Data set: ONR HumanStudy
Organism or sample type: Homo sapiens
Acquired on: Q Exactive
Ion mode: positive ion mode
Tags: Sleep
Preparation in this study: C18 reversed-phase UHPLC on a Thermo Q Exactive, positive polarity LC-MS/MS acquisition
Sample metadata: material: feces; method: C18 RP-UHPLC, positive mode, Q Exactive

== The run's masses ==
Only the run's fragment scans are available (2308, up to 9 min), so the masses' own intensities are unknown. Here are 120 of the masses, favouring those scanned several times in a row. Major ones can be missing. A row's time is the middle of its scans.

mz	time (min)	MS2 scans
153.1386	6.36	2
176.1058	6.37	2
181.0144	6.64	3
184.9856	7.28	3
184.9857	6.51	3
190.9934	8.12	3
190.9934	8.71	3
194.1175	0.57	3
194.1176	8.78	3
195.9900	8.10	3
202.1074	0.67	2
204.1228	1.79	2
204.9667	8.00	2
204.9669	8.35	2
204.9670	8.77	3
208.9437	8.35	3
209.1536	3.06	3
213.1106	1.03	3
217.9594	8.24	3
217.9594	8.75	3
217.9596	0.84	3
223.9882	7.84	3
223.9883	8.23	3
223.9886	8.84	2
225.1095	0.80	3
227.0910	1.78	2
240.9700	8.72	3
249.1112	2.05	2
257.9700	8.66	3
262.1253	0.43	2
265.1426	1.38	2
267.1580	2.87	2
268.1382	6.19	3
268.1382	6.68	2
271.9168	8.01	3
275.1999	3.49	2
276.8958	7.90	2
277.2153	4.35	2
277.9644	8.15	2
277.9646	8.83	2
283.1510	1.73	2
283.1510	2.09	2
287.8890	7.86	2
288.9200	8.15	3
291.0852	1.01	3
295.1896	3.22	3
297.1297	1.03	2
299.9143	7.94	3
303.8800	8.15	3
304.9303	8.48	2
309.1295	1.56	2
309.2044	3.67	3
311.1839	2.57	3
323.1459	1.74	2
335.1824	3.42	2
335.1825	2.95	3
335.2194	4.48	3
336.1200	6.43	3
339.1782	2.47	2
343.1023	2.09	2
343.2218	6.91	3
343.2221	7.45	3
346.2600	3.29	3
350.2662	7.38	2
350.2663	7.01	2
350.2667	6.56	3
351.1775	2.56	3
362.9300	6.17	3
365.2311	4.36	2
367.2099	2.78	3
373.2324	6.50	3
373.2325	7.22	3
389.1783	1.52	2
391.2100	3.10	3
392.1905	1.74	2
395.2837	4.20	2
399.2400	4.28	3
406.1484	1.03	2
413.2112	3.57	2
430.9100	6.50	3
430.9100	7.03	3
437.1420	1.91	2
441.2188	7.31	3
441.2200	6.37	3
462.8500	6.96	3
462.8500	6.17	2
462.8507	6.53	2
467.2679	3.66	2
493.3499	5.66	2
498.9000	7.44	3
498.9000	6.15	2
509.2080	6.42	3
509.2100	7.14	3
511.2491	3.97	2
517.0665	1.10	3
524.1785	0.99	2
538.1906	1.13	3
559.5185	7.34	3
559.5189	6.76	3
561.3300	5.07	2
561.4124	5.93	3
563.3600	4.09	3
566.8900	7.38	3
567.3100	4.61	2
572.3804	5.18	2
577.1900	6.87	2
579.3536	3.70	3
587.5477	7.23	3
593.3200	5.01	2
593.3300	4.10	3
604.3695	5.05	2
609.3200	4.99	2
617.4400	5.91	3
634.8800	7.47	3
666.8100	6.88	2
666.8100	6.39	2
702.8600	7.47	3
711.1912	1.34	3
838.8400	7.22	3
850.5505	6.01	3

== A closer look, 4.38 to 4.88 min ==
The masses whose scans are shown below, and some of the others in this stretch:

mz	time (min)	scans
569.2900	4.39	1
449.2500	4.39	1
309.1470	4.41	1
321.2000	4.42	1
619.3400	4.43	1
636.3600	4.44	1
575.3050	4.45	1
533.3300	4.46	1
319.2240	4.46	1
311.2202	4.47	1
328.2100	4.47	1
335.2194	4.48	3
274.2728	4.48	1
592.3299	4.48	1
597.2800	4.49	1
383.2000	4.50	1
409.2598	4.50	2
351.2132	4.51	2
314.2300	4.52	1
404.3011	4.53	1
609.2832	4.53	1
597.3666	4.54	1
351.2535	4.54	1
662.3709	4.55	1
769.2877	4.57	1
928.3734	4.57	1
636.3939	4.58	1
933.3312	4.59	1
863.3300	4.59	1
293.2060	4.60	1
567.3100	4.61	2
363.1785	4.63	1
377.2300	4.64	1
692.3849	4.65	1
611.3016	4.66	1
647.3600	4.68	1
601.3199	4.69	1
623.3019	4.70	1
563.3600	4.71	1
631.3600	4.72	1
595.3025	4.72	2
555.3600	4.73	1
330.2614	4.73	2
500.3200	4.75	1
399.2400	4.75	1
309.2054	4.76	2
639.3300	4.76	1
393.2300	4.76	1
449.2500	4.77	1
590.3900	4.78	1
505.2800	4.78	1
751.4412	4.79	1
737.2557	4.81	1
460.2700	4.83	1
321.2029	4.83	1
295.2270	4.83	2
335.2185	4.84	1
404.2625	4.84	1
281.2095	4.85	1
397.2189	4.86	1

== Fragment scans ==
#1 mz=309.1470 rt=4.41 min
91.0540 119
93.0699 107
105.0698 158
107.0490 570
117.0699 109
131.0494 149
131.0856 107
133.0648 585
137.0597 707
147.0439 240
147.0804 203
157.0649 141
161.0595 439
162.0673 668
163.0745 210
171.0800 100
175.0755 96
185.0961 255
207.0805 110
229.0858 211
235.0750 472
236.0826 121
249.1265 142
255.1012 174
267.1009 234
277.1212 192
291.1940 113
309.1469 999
The ion is C20H21O3+. Confidence 0.98.
Annotated peaks:
309.1469 C20H21O3+ precursor
277.1212 C19H17O2+ (loss of CH4O)
267.1009 C17H15O3+ (loss of C3H6)
255.1012 C16H15O3+ (loss of C4H6)
249.1265 C18H17O+ (loss of C2H4O2)
236.0826 C16H12O2+•
235.0750 C16H11O2+ (loss of C4H10O)
229.0858 C14H13O3+ (loss of C6H8)
207.0805 C15H11O+
185.0961 C13H13O+
175.0755 C11H11O2+
171.0800 C12H11O+
163.0745 C10H11O2+
162.0673 C10H10O2+•
161.0595 C10H9O2+
157.0649 C11H9O+
147.0804 C10H11O+
147.0439 C9H7O2+
137.0597 C8H9O2+
133.0648 C9H9O+
131.0856 C10H11+
131.0494 C9H7O+
117.0699 C9H9+
107.0490 C7H7O+
105.0698 C8H9+
93.0699 C7H9+
91.0540 C7H7+

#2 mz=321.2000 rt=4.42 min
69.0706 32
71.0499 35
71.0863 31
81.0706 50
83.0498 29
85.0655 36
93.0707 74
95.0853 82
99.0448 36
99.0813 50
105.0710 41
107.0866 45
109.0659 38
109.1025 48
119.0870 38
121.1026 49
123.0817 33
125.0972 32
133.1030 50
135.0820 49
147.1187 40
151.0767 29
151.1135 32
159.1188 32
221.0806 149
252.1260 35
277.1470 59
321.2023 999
Small ions: 107.0866 C8H11+, 105.0710 C8H9+, 99.0813 C6H11O+, 99.0448 C5H7O2+, 95.0853 C7H11+, 93.0707 C7H9+, 85.0655 C5H9O+, 83.0498 C5H7O+, 81.0706 C6H9+, 71.0863 C5H11+, 71.0499 C4H7O+, 69.0706 C5H9+. No formula scored well. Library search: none.

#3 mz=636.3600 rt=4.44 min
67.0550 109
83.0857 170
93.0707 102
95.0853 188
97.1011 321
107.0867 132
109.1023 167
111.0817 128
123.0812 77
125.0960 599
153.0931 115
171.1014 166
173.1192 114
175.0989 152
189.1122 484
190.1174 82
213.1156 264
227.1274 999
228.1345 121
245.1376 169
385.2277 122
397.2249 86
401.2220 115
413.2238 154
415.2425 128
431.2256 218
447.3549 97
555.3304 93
The ion is C30H54NO13+. Confidence 0.98.
Annotated peaks:
431.2256 C21H35O9+
245.1376 C12H21O5+
227.1274 C12H19O4+
213.1156 C14H15NO+•
189.1122 C9H17O4+
175.0989 C11H13NO+•
173.1192 C12H15N+•
171.1014 C9H15O3+
97.1011 C7H13+
95.0853 C7H11+
93.0707 C7H9+
83.0857 C6H11+
67.0550 C5H7+

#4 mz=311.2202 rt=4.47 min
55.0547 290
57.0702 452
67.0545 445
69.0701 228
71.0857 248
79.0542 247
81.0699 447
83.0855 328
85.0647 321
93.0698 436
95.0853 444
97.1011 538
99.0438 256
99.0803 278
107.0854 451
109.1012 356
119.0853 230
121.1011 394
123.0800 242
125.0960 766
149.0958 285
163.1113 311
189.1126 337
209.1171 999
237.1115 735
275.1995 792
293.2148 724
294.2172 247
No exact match. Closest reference: FA 18:2;O ([M+H]+ 297.2424), shifted by +13.9793 (+O -H2). Formula C18H30O4, [M+H]+. The scaffold is a hypothesis.
Annotated peaks:
275.1995 C18H27O2+ (loss of 2 H2O)
189.1126 C9H17O4+
163.1113 C11H15O+
149.0958 C10H13O+
121.1011 C9H13+
119.0853 C9H11+
109.1012 C8H13+
107.0854 C8H11+
99.0803 C6H11O+
99.0438 C5H7O2+
97.1011 C7H13+
95.0853 C7H11+
93.0698 C7H9+
85.0647 C5H9O+
83.0855 C6H11+
81.0699 C6H9+
79.0542 C6H7+
71.0857 C5H11+
69.0701 C5H9+
67.0545 C5H7+
57.0702 C4H9+
55.0547 C4H7+

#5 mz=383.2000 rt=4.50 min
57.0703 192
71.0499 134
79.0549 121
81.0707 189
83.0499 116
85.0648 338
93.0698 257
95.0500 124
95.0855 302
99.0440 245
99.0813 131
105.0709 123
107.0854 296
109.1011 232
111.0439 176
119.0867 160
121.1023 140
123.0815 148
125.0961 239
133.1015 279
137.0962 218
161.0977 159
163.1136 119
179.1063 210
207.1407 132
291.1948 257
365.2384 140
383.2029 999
Small ions: 133.1015 C10H13+, 109.1011 C8H13+, 107.0854 C8H11+, 105.0709 C8H9+, 99.0813 C6H11O+, 95.0855 C7H11+, 95.0500 C6H7O+, 93.0698 C7H9+, 83.0499 C5H7O+, 81.0707 C6H9+, 79.0549 C6H7+, 71.0499 C4H7O+, 57.0703 C4H9+. No formula scored well. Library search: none.

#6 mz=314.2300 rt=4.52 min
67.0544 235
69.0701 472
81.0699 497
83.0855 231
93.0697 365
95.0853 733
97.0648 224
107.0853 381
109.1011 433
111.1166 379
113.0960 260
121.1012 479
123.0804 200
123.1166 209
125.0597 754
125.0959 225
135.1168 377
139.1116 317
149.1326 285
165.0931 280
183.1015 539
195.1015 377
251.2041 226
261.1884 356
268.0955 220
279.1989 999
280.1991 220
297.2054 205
Tentative composition C17H32NO4+. Confidence 0.71.
Annotated peaks:
297.2054 C17H29O4+ (loss of NH3)
183.1015 C10H15O3+
149.1326 C11H17+
139.1116 C9H15O+
135.1168 C10H15+
125.0597 C7H9O2+
123.1166 C9H15+
121.1012 C9H13+
113.0960 C7H13O+
111.1166 C8H15+
109.1011 C8H13+
107.0853 C8H11+
97.0648 C6H9O+
95.0853 C7H11+
93.0697 C7H9+
83.0855 C6H11+
81.0699 C6H9+
69.0701 C5H9+
67.0544 C5H7+

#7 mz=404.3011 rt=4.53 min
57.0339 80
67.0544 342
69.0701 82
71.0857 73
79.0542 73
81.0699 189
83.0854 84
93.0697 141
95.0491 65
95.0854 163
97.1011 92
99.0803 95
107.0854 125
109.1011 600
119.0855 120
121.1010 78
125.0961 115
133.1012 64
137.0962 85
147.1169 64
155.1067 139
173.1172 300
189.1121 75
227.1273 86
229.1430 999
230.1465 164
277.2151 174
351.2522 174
Likely formula C21H38O6 ([M+NH4]+, ion C21H42NO6+). Confidence 0.98.
Annotated peaks:
351.2522 C21H35O4+ (loss of 2 H2O + NH3)
277.2151 C18H29O2+
229.1430 C12H21O4+
189.1121 C9H17O4+
173.1172 C9H17O3+
155.1067 C9H15O2+
147.1169 C11H15+
137.0962 C9H13O+
133.1012 C10H13+
121.1010 C9H13+
119.0855 C9H11+
109.1011 C8H13+
107.0854 C8H11+
99.0803 C6H11O+
97.1011 C7H13+
95.0854 C7H11+
95.0491 C6H7O+
93.0697 C7H9+
83.0854 C6H11+
81.0699 C6H9+
79.0542 C6H7+
71.0857 C5H11+
69.0701 C5H9+
67.0544 C5H7+
57.0339 C3H5O+

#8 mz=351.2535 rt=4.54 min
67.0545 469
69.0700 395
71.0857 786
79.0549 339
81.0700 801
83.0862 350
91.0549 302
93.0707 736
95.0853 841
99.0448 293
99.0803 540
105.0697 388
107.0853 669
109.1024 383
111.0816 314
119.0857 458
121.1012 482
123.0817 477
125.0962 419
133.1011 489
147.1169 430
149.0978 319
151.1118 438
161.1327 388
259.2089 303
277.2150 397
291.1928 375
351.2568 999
Appears at about the same time as scan 7, and together they fit one molecule, C21H38O6, as [M+NH4]+ there and [M+H-2H2O]+ here. So this ion is probably C21H35O4+.
Annotated peaks:
351.2568 C21H35O4+ precursor
161.1327 C12H17+
151.1118 C10H15O+
147.1169 C11H15+
133.1011 C10H13+
121.1012 C9H13+
119.0857 C9H11+
107.0853 C8H11+
105.0697 C8H9+
95.0853 C7H11+
93.0707 C7H9+
91.0549 C7H7+
83.0862 C6H11+
81.0700 C6H9+
79.0549 C6H7+
71.0857 C5H11+
69.0700 C5H9+
67.0545 C5H7+

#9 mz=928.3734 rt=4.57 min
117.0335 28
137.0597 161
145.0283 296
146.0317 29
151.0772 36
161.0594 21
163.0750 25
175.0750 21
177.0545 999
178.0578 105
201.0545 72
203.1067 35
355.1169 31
Likely formula C50H54O16 ([M+NH4]+, ion C50H58NO16+). Confidence 0.97.
Annotated peaks:
201.0545 C12H9O3+
177.0545 C10H9O3+
145.0283 C9H5O2+
137.0597 C8H9O2+

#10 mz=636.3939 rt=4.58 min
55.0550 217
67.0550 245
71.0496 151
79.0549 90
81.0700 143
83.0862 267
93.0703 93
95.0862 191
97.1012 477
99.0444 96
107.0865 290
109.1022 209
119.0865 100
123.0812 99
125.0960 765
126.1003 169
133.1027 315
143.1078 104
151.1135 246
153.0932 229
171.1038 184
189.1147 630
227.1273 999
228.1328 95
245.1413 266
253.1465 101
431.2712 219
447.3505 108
The ion is C31H58NO12+. Confidence 0.90.
Annotated peaks:
253.1465 C17H19NO+•
245.1413 C15H19NO2+•
227.1273 C12H19O4+
189.1147 C12H15NO+•
171.1038 C12H13N+•
119.0865 C9H11+
109.1022 C8H13+
107.0865 C8H11+
99.0444 C5H7O2+
97.1012 C7H13+
95.0862 C7H11+
93.0703 C7H9+
83.0862 C6H11+
81.0700 C6H9+
79.0549 C6H7+
71.0496 C4H7O+
67.0550 C5H7+
55.0550 C4H7+

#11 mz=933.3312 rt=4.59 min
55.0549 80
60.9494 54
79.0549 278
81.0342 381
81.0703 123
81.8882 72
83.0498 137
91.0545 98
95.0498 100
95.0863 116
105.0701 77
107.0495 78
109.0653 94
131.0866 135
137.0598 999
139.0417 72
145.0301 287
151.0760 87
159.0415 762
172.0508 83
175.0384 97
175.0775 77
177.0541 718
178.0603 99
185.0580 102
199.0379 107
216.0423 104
Elutes with scan 9, and the two masses fit one molecule, C50H54O16, as [M+NH4]+ there and [M+Na]+ here. So this ion is probably C50H54NaO16+.
Annotated peaks:
216.0423 C12H8O4+•
199.0379 C12H7O3+
185.0580 C10H10NaO2+
177.0541 C10H9O3+
175.0384 C10H7O3+
159.0415 C8H8NaO2+
151.0760 C9H11O2+
137.0598 C8H9O2+
131.0866 C10H11+
109.0653 C7H9O+
107.0495 C7H7O+
105.0701 C8H9+
95.0863 C7H11+
95.0498 C6H7O+
91.0545 C7H7+
83.0498 C5H7O+
81.0703 C6H9+
81.0342 C5H5O+
79.0549 C6H7+
55.0549 C4H7+

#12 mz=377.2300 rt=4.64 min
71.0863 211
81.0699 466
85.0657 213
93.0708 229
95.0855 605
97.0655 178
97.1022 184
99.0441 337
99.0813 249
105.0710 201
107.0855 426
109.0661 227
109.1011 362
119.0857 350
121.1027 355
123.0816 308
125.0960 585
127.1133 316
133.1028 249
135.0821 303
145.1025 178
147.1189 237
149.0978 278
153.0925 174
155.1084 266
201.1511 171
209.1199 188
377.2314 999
Small ions: 119.0857 C9H11+, 109.1011 C8H13+, 107.0855 C8H11+, 99.0813 C6H11O+, 97.1022 C7H13+, 97.0655 C6H9O+, 95.0855 C7H11+, 93.0708 C7H9+, 85.0657 C5H9O+, 81.0699 C6H9+, 71.0863 C5H11+. No formula scored well. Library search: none.

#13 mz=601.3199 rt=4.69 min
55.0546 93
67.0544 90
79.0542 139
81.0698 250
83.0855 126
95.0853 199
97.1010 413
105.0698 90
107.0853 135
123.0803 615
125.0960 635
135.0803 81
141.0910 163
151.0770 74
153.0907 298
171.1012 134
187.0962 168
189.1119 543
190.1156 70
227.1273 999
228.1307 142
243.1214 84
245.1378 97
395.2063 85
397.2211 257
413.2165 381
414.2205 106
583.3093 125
Likely formula C30H48O12 ([M+H]+, ion C30H49O12+). Confidence 0.93.
Annotated peaks:
583.3093 C30H47O11+ (loss of H2O)
413.2165 C21H33O8+
397.2211 C21H33O7+
395.2063 C21H31O7+
245.1378 C12H21O5+
243.1214 C12H19O5+
227.1273 C12H19O4+
189.1119 C9H17O4+
187.0962 C9H15O4+
171.1012 C9H15O3+
153.0907 C9H13O2+
141.0910 C8H13O2+
135.0803 C9H11O+
107.0853 C8H11+
105.0698 C8H9+
97.1010 C7H13+
95.0853 C7H11+
83.0855 C6H11+
81.0698 C6H9+
79.0542 C6H7+
67.0544 C5H7+
55.0546 C4H7+

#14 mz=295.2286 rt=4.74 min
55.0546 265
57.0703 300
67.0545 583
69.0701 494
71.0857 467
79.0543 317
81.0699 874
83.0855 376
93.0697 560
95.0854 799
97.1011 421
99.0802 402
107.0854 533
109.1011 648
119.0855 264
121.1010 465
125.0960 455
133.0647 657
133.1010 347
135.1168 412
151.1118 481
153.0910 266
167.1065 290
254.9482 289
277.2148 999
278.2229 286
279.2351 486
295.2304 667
[M+H]+ of C18H30O3. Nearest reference: FA 18:3;O; the fit is partial. Only the carbons, unsaturation and extra oxygens of the chain are known. Class: fatty acid.
Annotated peaks:
277.2148 C18H29O2+ (loss of H2O)
151.1118 C10H15O+
135.1168 C10H15+
133.1010 C10H13+
121.1010 C9H13+
119.0855 C9H11+
109.1011 C8H13+
107.0854 C8H11+
99.0802 C6H11O+
97.1011 C7H13+
95.0854 C7H11+
93.0697 C7H9+
83.0855 C6H11+
81.0699 C6H9+
79.0543 C6H7+
71.0857 C5H11+
69.0701 C5H9+
67.0545 C5H7+
57.0703 C4H9+
55.0546 C4H7+

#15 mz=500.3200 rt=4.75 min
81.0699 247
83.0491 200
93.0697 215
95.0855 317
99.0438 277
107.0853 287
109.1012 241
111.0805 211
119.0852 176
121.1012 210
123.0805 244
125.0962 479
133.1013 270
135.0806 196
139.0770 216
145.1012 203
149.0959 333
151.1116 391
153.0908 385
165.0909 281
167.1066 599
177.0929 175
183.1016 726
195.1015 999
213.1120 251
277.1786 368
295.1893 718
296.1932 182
Likely formula C26H42O8 ([M+NH4]+, ion C26H46NO8+). Confidence 0.95.
Annotated peaks:
295.1893 C17H27O4+
277.1786 C17H25O3+
213.1120 C11H17O4+
195.1015 C11H15O3+
183.1016 C10H15O3+
167.1066 C10H15O2+
165.0909 C10H13O2+
153.0908 C9H13O2+
151.1116 C10H15O+
149.0959 C10H13O+
145.1012 C11H13+
135.0806 C9H11O+
133.1013 C10H13+
121.1012 C9H13+
119.0852 C9H11+
111.0805 C7H11O+
109.1012 C8H13+
107.0853 C8H11+
99.0438 C5H7O2+
95.0855 C7H11+
93.0697 C7H9+
83.0491 C5H7O+
81.0699 C6H9+

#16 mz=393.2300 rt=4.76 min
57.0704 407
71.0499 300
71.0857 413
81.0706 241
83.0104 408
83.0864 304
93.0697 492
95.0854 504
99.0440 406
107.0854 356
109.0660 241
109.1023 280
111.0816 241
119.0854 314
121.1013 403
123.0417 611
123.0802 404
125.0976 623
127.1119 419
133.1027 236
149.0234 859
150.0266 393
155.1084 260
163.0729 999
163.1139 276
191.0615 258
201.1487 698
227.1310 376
Small ions: 121.1013 C9H13+, 119.0854 C9H11+, 107.0854 C8H11+, 95.0854 C7H11+, 93.0697 C7H9+, 83.0864 C6H11+, 81.0706 C6H9+, 71.0857 C5H11+, 71.0499 C4H7O+, 57.0704 C4H9+. No formula scored well. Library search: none.

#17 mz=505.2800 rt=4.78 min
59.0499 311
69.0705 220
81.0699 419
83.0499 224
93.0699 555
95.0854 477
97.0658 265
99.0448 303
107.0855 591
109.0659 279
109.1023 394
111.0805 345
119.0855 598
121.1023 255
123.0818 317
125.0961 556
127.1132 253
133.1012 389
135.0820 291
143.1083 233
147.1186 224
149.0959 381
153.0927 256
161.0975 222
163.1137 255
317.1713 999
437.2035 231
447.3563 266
Small ions: 133.1012 C10H13+, 121.1023 C9H13+, 119.0855 C9H11+, 109.0659 C7H9O+, 107.0855 C8H11+, 99.0448 C5H7O2+, 97.0658 C6H9O+, 95.0854 C7H11+, 93.0699 C7H9+, 83.0499 C5H7O+, 81.0699 C6H9+, 69.0705 C5H9+, 59.0499 C3H7O+. No formula scored well. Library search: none.

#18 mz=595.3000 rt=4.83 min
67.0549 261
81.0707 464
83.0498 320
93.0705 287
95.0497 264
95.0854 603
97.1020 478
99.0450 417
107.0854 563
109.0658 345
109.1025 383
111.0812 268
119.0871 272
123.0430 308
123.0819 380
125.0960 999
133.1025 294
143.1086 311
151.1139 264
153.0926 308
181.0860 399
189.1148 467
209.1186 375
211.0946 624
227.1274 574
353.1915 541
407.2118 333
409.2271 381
Small ions: 111.0812 C7H11O+, 109.0658 C7H9O+, 107.0854 C8H11+, 99.0450 C5H7O2+, 97.1020 C7H13+, 95.0854 C7H11+, 95.0497 C6H7O+, 93.0705 C7H9+, 83.0498 C5H7O+, 81.0707 C6H9+, 67.0549 C5H7+. No formula scored well. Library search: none.

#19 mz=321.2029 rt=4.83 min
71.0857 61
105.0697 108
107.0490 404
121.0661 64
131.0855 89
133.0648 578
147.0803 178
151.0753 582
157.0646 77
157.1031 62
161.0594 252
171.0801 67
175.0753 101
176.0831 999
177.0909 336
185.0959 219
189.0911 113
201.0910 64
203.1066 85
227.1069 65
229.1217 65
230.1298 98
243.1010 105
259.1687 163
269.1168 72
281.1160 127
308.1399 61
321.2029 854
Small ions: 105.0697 C8H9+, 71.0857 C5H11+. No formula scored well. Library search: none.

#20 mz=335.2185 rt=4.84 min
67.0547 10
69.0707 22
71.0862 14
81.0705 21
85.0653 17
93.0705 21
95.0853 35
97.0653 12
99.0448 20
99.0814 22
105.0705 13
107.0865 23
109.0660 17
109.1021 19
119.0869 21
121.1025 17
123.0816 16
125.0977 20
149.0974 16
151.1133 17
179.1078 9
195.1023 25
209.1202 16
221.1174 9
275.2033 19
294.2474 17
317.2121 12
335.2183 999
A weak lead: FA 18:2;O2, C18H32O4, [M+Na]+. Confidence 0.51.
Annotated peaks:
335.2183 C18H32NaO4+ precursor
195.1023 C11H15O3+
179.1078 C11H15O2+
109.1021 C8H13+
107.0865 C8H11+
105.0705 C8H9+
99.0814 C6H11O+
99.0448 C5H7O2+
97.0653 C6H9O+
95.0853 C7H11+
93.0705 C7H9+
85.0653 C5H9O+
81.0705 C6H9+
71.0862 C5H11+
69.0707 C5H9+
67.0547 C5H7+

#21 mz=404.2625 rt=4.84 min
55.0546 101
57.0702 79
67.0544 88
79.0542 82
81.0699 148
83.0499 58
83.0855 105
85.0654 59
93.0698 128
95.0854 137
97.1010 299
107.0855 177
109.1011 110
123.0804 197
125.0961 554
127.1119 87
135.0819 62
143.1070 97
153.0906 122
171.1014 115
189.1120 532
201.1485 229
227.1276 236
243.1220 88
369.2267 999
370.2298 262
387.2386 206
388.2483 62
Likely formula C20H34O7 ([M+NH4]+, ion C20H38NO7+). Confidence 0.96.
Annotated peaks:
387.2386 C20H35O7+ (loss of NH3)
369.2267 C20H33O6+ (loss of H2O + NH3)
243.1220 C12H19O5+
227.1276 C12H19O4+
201.1485 C11H21O3+
189.1120 C9H17O4+
171.1014 C9H15O3+
153.0906 C9H13O2+
143.1070 C8H15O2+
127.1119 C8H15O+
109.1011 C8H13+
107.0855 C8H11+
97.1010 C7H13+
95.0854 C7H11+
93.0698 C7H9+
85.0654 C5H9O+
83.0855 C6H11+
83.0499 C5H7O+
81.0699 C6H9+
79.0542 C6H7+
67.0544 C5H7+
57.0702 C4H9+
55.0546 C4H7+

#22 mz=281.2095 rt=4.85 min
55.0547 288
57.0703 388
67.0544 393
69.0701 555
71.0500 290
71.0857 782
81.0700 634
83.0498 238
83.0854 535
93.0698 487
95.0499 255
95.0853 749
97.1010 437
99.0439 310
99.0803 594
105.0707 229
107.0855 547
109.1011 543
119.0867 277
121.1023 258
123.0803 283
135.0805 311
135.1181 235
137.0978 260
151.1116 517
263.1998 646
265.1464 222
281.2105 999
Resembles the [M+H-H2O]+ spectrum of FA 18:3;O2 (m/z 293.2111); the precursor differs by -C. That gives C17H29O3+. Treat the relationship as a lead only.
Annotated peaks:
281.2105 C17H29O3+ precursor
263.1998 C17H27O2+ (loss of H2O)
151.1116 C10H15O+
135.0805 C9H11O+
121.1023 C9H13+
109.1011 C8H13+
107.0855 C8H11+
105.0707 C8H9+
99.0803 C6H11O+
97.1010 C7H13+
95.0853 C7H11+
95.0499 C6H7O+
93.0698 C7H9+
83.0854 C6H11+
83.0498 C5H7O+
81.0700 C6H9+
71.0857 C5H11+
71.0500 C4H7O+
69.0701 C5H9+
67.0544 C5H7+
57.0703 C4H9+
55.0547 C4H7+

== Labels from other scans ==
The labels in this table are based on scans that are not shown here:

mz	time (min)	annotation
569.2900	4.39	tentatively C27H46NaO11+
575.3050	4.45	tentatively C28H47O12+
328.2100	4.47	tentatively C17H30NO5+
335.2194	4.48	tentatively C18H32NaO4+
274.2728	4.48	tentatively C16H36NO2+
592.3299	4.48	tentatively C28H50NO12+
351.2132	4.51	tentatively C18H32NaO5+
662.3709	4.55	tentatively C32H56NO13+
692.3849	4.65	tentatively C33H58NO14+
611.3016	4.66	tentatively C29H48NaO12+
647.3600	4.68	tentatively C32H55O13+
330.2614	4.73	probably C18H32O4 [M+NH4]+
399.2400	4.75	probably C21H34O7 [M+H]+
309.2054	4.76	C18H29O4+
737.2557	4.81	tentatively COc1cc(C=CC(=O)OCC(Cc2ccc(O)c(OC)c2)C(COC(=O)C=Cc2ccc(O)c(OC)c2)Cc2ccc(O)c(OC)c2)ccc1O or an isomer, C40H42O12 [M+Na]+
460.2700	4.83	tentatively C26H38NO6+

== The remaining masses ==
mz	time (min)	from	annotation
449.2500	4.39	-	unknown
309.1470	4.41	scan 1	C20H21O3+
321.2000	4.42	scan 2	unknown
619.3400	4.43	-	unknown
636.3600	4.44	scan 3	C30H54NO13+
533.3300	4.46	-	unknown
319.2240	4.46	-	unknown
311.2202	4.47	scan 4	probably C18H30O4 [M+H]+
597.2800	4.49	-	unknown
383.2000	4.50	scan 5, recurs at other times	unknown (perhaps background, or a peak's tail)
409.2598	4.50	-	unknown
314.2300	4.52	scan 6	tentatively C17H32NO4+
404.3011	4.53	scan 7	probably C21H38O6 [M+NH4]+
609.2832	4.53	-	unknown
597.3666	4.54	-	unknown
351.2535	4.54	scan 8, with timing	probably [M+H-2H2O]+ of the molecule that gives 404.3011 (C21H38O6)
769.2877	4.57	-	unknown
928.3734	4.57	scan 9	probably C50H54O16 [M+NH4]+
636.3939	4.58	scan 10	C31H58NO12+
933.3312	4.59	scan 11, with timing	probably [M+Na]+ of the molecule that gives 928.3734 (C50H54O16)
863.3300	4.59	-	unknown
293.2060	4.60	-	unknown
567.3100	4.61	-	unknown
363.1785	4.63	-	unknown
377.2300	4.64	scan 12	unknown
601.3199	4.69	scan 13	probably C30H48O12 [M+H]+
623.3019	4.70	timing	probably [M+Na]+ of the molecule that gives 601.3199 (C30H48O12)
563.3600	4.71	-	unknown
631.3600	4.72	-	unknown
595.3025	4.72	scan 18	unknown
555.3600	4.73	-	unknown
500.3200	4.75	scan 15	probably C26H42O8 [M+NH4]+
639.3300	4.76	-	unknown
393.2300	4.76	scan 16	unknown
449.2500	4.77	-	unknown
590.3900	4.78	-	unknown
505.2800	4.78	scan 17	unknown
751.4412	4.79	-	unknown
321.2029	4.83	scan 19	unknown
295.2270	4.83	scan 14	tentatively FA 18:3;O or an isomer, C18H30O3 [M+H]+
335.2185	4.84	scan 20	tentatively FA 18:2;O2, C18H32O4 [M+Na]+
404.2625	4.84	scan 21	probably C20H34O7 [M+NH4]+
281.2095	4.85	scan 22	C17H29O3+
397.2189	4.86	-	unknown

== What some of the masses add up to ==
- At 4.53 min, 2 masses probably come from one molecule, C21H38O6: 404.3011 [M+NH4]+ and 351.2535 [M+H-2H2O]+.
- At 4.57 min, 2 masses probably come from one molecule, C50H54O16: 928.3734 [M+NH4]+ and 933.3312 [M+Na]+.
- At 4.69 min, 2 masses probably come from one molecule, C30H48O12: 601.3199 [M+H]+ and 623.3019 [M+Na]+.